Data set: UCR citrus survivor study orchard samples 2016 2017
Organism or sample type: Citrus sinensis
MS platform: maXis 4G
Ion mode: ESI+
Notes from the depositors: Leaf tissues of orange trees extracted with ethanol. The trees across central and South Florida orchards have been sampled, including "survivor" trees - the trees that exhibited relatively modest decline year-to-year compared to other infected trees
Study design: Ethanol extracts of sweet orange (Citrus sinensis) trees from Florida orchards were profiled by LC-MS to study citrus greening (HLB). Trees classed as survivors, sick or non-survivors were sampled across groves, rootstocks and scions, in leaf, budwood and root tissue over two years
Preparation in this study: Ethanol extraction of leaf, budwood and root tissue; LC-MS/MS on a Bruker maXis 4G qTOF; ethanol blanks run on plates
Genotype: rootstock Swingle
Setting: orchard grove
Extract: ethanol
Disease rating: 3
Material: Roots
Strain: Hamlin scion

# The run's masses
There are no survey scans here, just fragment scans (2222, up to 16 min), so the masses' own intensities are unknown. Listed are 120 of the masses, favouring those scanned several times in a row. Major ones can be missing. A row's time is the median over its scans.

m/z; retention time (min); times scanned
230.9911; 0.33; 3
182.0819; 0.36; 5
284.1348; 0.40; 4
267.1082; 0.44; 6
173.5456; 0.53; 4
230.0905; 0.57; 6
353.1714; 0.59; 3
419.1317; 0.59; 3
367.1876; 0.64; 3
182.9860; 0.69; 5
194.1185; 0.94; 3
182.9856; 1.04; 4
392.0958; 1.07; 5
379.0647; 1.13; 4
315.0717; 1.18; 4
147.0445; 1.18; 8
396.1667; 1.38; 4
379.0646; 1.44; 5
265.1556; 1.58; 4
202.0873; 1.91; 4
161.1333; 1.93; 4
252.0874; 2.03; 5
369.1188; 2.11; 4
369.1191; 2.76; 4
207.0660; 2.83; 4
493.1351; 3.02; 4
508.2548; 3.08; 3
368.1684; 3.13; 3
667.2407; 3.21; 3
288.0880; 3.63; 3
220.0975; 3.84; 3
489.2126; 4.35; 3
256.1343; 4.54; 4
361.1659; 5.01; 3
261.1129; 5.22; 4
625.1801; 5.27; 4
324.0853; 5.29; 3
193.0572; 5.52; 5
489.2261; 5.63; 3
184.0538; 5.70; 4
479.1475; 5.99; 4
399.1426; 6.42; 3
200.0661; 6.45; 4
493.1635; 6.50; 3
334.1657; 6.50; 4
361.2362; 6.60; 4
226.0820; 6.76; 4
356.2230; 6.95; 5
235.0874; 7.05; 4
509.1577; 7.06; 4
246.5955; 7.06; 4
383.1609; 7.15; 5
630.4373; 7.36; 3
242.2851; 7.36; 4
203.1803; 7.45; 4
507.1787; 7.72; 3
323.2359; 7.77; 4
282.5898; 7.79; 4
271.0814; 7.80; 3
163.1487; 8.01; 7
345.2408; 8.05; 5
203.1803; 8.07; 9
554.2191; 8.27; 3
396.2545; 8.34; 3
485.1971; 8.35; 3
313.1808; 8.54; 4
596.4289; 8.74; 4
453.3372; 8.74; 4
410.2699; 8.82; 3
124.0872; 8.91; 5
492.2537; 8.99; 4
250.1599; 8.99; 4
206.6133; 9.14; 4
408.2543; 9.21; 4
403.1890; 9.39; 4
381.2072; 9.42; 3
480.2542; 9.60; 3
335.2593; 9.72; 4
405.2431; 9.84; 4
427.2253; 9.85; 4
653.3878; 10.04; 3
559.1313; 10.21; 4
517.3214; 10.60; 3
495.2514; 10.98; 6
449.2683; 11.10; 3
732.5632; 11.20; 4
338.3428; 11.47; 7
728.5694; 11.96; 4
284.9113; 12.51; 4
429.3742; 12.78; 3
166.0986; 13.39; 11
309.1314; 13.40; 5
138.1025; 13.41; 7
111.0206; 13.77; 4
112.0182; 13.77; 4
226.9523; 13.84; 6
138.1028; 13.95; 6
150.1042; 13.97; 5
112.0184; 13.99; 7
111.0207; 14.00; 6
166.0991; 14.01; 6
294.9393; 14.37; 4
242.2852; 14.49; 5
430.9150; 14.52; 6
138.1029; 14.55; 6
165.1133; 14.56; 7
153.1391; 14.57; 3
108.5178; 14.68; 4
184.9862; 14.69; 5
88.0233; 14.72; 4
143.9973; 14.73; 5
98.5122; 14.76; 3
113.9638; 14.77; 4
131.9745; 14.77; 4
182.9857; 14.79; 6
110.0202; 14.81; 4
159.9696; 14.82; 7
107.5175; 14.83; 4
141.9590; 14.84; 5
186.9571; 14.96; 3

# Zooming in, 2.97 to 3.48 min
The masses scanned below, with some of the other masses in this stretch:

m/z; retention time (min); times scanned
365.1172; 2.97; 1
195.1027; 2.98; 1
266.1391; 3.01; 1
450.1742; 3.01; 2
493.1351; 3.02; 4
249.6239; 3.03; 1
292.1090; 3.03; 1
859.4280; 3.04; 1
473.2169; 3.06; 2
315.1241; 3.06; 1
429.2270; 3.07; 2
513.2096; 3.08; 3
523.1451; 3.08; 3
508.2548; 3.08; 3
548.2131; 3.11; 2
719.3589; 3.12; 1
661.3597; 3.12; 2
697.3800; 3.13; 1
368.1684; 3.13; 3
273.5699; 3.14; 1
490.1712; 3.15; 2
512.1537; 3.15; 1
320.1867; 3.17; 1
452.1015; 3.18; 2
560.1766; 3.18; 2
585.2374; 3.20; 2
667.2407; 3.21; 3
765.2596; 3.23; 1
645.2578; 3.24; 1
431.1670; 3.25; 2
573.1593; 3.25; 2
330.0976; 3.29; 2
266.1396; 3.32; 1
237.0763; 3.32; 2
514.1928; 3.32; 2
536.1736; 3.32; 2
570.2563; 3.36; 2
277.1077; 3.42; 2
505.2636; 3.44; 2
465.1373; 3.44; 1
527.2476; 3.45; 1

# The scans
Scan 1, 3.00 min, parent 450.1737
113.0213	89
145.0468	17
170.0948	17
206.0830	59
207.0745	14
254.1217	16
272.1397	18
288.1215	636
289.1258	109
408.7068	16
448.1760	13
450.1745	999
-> C20H29NNaO9+; most likely C20H29NO9 as [M+Na]+. No structure assigned. Confidence 0.93.
Assigned peaks:
  113.0213: C3H6NaO3+
  450.1745: C20H29NNaO9+ (precursor)

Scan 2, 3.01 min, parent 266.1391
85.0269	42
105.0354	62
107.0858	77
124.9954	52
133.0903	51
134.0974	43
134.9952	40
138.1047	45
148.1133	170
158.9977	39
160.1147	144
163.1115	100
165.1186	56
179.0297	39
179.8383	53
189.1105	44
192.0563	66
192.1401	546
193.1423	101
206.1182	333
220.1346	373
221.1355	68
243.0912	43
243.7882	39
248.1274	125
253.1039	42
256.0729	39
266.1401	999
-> The ion is C14H20NO4+. A better scan would help confirm this. Confidence 0.97.
Assigned peaks:
  85.0269: C4H5O2+ (loss of C10H15NO2)
  107.0858: C8H11+ (loss of C6H9NO4)
  134.0974: C9H12N+ (loss of C5H8O4)
  148.1133: C10H14N+ (loss of C4H6O4)
  163.1115: C11H15O+ (loss of C3H5NO3)
  189.1105: C9H17O4+ (loss of C5H3N)
  206.1182: C12H16NO2+ (loss of C2H4O2)
  220.1346: C13H18NO2+ (loss of CH2O2)
  248.1274: C14H18NO3+ (loss of H2O)
  266.1401: C14H20NO4+ (precursor)

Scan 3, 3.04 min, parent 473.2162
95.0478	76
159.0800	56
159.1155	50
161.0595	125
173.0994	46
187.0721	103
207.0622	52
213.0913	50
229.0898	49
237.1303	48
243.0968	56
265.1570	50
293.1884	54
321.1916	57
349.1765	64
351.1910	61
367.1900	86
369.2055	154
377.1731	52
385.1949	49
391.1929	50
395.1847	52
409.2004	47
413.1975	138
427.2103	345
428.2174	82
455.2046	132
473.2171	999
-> Tentative composition C26H33O8+. Confidence 0.84.
Assigned peaks:
  95.0478: C6H7O+
  159.0800: C11H11O+
  159.1155: C12H15+
  161.0595: C10H9O2+
  213.0913: C14H13O2+
  229.0898: C7H17O8+
  265.1570: C19H21O+
  293.1884: C21H25O+ (loss of C5H8O7)
  349.1765: C23H25O3+ (loss of C3H8O5)
  367.1900: C23H27O4+ (loss of C3H6O4)
  369.2055: C23H29O4+ (loss of C3H4O4)
  377.1731: C24H25O4+
  391.1929: C25H27O4+
  395.1847: C24H27O5+ (loss of C2H6O3)
  409.2004: C25H29O5+ (loss of CH2O2 + H2O)
  413.1975: C24H29O6+ (loss of C2H4O2)
  427.2103: C25H31O6+ (loss of CH2O2)
  455.2046: C26H31O7+ (loss of H2O)
  473.2171: C26H33O8+ (precursor)
Structure candidates for C26H32O8 [M+H]+, most likely first:
  0.10 CC1(C)OC2CC(=O)OCC23C1CC(O)C1(C)C3CCC2(C)C(c3ccoc3)OC(=O)C3OC321
  0.06 berkeleyacetal A, COC(=O)C12C(=O)C(C)OC3OC(=O)C(C)(CC4C(C)=C5CC(=O)OC(C)(C)C5=CCC41C)C32
  0.04 Isoobacunoic acid, CC1(C)OC(CC(=O)O)C2(C)C1CC(=O)C1(C)C2CCC2(C)C(c3ccoc3)OC(=O)C3OC321
  0.80 none of these

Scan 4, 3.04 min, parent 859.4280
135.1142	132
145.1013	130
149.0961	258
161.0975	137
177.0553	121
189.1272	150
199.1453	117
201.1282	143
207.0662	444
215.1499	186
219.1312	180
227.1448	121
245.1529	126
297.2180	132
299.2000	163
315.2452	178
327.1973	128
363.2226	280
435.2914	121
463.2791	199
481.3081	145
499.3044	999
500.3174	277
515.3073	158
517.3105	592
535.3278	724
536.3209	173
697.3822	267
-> Tentative composition C42H67O18+. Confidence 0.82.
Assigned peaks:
  145.1013: C11H13+
  149.0961: C10H13O+
  177.0553: C10H9O3+
  189.1272: C13H17O+
  201.1282: C14H17O+
  207.0662: C11H11O4+
  245.1529: C16H21O2+
  299.2000: C20H27O2+
  327.1973: C21H27O3+
  499.3044: C30H43O6+
  515.3073: C23H47O12+
  535.3278: C30H47O8+

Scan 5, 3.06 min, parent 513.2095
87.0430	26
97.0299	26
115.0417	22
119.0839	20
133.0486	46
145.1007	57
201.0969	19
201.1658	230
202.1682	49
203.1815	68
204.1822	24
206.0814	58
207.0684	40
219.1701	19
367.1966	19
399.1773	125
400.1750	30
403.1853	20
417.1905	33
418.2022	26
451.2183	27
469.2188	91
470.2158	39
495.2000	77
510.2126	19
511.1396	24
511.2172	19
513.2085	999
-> Tentative composition C26H34NaO9+. A better scan would help confirm this.

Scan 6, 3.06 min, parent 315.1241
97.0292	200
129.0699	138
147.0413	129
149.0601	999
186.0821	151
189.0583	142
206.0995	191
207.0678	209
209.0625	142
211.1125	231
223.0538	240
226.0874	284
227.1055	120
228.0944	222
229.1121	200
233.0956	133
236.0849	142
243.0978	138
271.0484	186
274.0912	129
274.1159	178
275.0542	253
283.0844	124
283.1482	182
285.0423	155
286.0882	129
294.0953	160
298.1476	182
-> Tentative composition C18H19O5+. A better scan would help confirm this. Much of the strong signal is not assigned to this ion.

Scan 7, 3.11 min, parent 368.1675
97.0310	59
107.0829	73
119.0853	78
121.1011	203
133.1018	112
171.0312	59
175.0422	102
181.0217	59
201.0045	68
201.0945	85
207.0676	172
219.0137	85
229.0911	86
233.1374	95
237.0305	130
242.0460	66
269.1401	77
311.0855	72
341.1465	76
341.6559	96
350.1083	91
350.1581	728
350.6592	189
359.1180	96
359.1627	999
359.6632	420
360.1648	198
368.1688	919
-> Mass differences fit H2O to 350.1581. Low-mass fragments fit 133.1018 C10H13+, 121.1011 C9H13+, 119.0853 C9H11+.

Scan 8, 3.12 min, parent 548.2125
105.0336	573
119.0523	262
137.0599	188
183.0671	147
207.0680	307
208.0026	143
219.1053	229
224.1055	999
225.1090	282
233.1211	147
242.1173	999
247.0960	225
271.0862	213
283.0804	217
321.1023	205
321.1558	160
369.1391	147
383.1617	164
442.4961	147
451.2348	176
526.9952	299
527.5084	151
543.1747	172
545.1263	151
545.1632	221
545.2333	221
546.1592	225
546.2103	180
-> Tentative composition C27H34NO11+. A better scan would help confirm this. Confidence 0.81.
Assigned peaks:
  105.0336: C7H5O+
  137.0599: C8H9O2+
  224.1055: C15H14NO+
  242.1173: C15H16NO2+
  247.0960: C14H15O4+
  283.0804: C13H15O7+
  321.1558: C14H25O8+
  369.1391: C14H25O11+ (loss of C13H9N)
  383.1617: C26H23O3+
Structure candidates for C27H33NO11 [M+H]+, most likely first:
  0.12 C=Cc1ccc(C=Nc2ccc(OC3OC(CO)C(OC4OC(CO)C(O)C(O)C4O)C(O)C3O)cc2)cc1
  0.88 none of these

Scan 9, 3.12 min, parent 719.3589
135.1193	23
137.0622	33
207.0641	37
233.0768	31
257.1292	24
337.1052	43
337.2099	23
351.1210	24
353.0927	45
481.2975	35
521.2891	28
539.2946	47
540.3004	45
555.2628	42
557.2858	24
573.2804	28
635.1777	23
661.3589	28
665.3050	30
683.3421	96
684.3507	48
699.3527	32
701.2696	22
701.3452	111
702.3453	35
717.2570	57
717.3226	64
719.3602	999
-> Tentative composition C36H56NaO13+. This ion alone may not settle the call. Confidence 0.77.
Assigned peaks:
  233.0768: C11H14NaO4+
  539.2946: C30H44NaO7+ (loss of C6H12O6)
  701.3452: C36H54NaO12+ (loss of H2O)
  719.3602: C36H56NaO13+ (precursor)

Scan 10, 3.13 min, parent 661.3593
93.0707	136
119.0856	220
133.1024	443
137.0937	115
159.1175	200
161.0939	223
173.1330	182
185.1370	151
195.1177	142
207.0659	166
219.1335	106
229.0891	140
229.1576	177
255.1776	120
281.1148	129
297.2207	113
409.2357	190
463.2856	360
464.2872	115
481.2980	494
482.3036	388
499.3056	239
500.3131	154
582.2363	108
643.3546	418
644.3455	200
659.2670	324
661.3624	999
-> Tentative composition C36H53O11+. Confidence 0.82.
Assigned peaks:
  93.0707: C7H9+
  119.0856: C9H11+
  159.1175: C12H15+
  173.1330: C13H17+
  195.1177: C15H15+
  207.0659: C11H11O4+
  229.1576: C16H21O+
  281.1148: C18H17O3+
  297.2207: C21H29O+
  409.2357: C26H33O4+
  499.3056: C30H43O6+ (loss of C6H10O5)
  661.3624: C36H53O11+ (precursor)

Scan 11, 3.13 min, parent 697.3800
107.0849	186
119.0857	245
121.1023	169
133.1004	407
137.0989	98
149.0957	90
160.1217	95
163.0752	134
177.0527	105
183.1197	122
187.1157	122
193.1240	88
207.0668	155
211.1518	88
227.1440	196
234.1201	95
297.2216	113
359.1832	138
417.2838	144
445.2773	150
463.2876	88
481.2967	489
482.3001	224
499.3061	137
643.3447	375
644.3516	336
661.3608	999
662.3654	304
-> Tentative composition C36H57O13+. A better scan would help confirm this. Confidence 0.82.
Assigned peaks:
  107.0849: C8H11+
  119.0857: C9H11+
  121.1023: C9H13+
  133.1004: C10H13+
  149.0957: C10H13O+
  163.0752: C10H11O2+
  227.1440: C16H19O+
  297.2216: C21H29O+
  359.1832: C21H27O5+
  417.2838: C22H41O7+
  445.2773: C23H41O8+
  463.2876: C23H43O9+
  481.2967: C23H45O10+
  643.3447: C36H51O10+ (loss of 3 H2O)
  661.3608: C36H53O11+ (loss of 2 H2O)

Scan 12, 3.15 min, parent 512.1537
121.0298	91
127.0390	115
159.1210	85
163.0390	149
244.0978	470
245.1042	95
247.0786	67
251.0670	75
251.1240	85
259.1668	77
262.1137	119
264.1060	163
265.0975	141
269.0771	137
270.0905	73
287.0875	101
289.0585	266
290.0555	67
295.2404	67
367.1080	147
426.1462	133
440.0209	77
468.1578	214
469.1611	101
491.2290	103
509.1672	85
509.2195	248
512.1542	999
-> C24H27NNaO10+; most likely C24H27NO10 as [M+Na]+. No structure assigned. A better scan would help confirm this. Confidence 0.71.
Assigned peaks:
  127.0390: C6H7O3+
  163.0390: C9H7O3+
  244.0978: C14H14NO3+
  251.0670: C14H12NaO3+
  251.1240: C12H20NaO4+
  269.0771: C14H14NaO4+
  287.0875: C14H16NaO5+
  512.1542: C24H27NNaO10+ (precursor)

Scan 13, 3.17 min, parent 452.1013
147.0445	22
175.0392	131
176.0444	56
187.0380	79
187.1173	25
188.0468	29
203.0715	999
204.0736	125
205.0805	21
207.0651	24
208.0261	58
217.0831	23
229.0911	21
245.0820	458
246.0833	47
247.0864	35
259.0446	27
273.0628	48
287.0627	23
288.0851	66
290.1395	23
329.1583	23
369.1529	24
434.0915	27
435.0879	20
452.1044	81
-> No confident match or formula.

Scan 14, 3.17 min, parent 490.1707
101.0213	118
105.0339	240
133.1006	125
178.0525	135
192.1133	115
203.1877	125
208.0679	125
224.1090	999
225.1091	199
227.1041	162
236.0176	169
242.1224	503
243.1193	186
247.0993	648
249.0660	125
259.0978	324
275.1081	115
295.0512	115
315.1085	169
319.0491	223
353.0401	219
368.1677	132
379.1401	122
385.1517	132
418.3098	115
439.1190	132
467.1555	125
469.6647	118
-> Comes out with scan 12, and the two masses fit one molecule, C24H27NO10, as [M+Na]+ there and [M+H]+ here. That would make the ion C24H28NO10+.

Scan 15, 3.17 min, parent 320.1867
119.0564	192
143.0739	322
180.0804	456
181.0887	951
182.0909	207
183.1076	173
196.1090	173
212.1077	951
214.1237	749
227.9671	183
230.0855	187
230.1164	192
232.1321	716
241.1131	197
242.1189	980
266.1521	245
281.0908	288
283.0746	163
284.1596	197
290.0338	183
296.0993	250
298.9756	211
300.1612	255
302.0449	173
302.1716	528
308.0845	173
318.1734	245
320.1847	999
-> Tentative composition C18H26NO4+. Much of the strong signal is not assigned to this ion.

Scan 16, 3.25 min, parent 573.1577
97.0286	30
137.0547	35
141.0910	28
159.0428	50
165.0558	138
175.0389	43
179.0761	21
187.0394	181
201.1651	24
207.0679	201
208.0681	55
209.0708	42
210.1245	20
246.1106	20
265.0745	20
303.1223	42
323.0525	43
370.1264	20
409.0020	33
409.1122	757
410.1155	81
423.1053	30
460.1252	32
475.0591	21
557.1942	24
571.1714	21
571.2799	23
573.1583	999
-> C26H30NaO13+; most likely C26H30O13 as [M+Na]+. No structure assigned. Confidence 0.82.
Assigned peaks:
  165.0558: C9H9O3+
  175.0389: C10H7O3+
  187.0394: C11H7O3+
  573.1583: C26H30NaO13+ (precursor)
Structure candidates for C26H30O13 [M+Na]+, most likely first:
  0.19 COC(=O)C1=COC(OC2OC(CO)C(O)C(O)C2O)C2C(CO)=CC(OC(=O)C=Cc3ccc(O)cc3)C12
  0.81 none of these

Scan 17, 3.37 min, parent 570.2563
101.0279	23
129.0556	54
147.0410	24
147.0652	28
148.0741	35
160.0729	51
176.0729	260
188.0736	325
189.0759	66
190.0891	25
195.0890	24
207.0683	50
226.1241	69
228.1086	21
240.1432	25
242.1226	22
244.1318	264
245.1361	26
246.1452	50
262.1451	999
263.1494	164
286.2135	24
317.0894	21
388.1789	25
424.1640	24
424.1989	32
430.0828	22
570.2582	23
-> C27H40NO12+; most likely C27H39NO12 as [M+H]+. No structure assigned. Confidence 0.94.
Assigned peaks:
  129.0556: C6H9O3+
  226.1241: C15H16NO+
  244.1318: C15H18NO2+
  262.1451: C15H20NO3+
  570.2582: C27H40NO12+ (precursor)

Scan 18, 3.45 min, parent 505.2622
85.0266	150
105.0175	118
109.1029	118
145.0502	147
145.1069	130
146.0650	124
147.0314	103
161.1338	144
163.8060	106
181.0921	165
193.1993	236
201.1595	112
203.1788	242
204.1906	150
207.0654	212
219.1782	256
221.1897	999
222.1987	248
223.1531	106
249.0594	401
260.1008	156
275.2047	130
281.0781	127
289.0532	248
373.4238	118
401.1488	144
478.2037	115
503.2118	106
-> Tentative composition C24H41O11+.

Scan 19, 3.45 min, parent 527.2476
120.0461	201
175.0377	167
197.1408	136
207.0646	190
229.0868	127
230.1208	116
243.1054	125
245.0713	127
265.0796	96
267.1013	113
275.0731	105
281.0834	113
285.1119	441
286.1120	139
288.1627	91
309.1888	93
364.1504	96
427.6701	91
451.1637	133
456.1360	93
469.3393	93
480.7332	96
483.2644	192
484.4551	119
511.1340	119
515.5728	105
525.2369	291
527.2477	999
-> Tentative composition C24H40NaO11+. This ion alone may not settle the call.

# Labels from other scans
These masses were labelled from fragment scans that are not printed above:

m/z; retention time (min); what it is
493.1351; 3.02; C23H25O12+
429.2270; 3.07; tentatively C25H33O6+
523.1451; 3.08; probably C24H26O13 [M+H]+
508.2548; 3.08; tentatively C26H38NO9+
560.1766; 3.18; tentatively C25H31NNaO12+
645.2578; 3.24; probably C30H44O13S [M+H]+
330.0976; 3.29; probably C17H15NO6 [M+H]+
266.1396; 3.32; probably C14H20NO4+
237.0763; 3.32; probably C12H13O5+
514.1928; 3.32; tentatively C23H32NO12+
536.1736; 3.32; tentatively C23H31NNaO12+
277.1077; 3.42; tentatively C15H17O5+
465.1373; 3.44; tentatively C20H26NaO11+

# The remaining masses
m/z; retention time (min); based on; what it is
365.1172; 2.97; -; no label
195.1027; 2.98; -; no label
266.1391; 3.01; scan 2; probably C14H20NO4+
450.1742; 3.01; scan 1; probably C20H29NO9 [M+Na]+
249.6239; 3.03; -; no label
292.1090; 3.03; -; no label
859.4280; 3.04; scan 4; tentatively C42H67O18+
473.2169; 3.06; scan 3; tentatively C26H33O8+
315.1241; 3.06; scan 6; tentatively C18H19O5+ (the spectrum may be mixed)
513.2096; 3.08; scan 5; tentatively C26H34NaO9+
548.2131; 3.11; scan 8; tentatively C27H34NO11+
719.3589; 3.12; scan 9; tentatively C36H56NaO13+
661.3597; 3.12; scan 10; tentatively C36H53O11+
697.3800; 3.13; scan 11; tentatively C36H57O13+
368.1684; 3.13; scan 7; no label
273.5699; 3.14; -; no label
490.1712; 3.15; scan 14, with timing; probably [M+H]+ of the molecule that gives 512.1537 (C24H27NO10)
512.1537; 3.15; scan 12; probably C24H27NO10 [M+Na]+
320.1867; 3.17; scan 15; tentatively C18H26NO4+ (the spectrum may be mixed)
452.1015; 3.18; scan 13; no label
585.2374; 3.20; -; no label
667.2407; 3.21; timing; probably [M+Na]+ of the molecule that gives 645.2578 (C30H44O13S)
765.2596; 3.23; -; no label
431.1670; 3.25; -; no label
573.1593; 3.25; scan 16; probably C26H30O13 [M+Na]+
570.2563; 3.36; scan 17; probably C27H39NO12 [M+H]+
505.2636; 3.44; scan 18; tentatively C24H41O11+
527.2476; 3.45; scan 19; tentatively C24H40NaO11+

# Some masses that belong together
- At 3.15 min, 2 masses probably come from one molecule, C24H27NO10: 512.1537 [M+Na]+ and 490.1712 [M+H]+.
- At 3.24 min, 2 masses probably come from one molecule, C30H44O13S: 645.2578 [M+H]+ and 667.2407 [M+Na]+.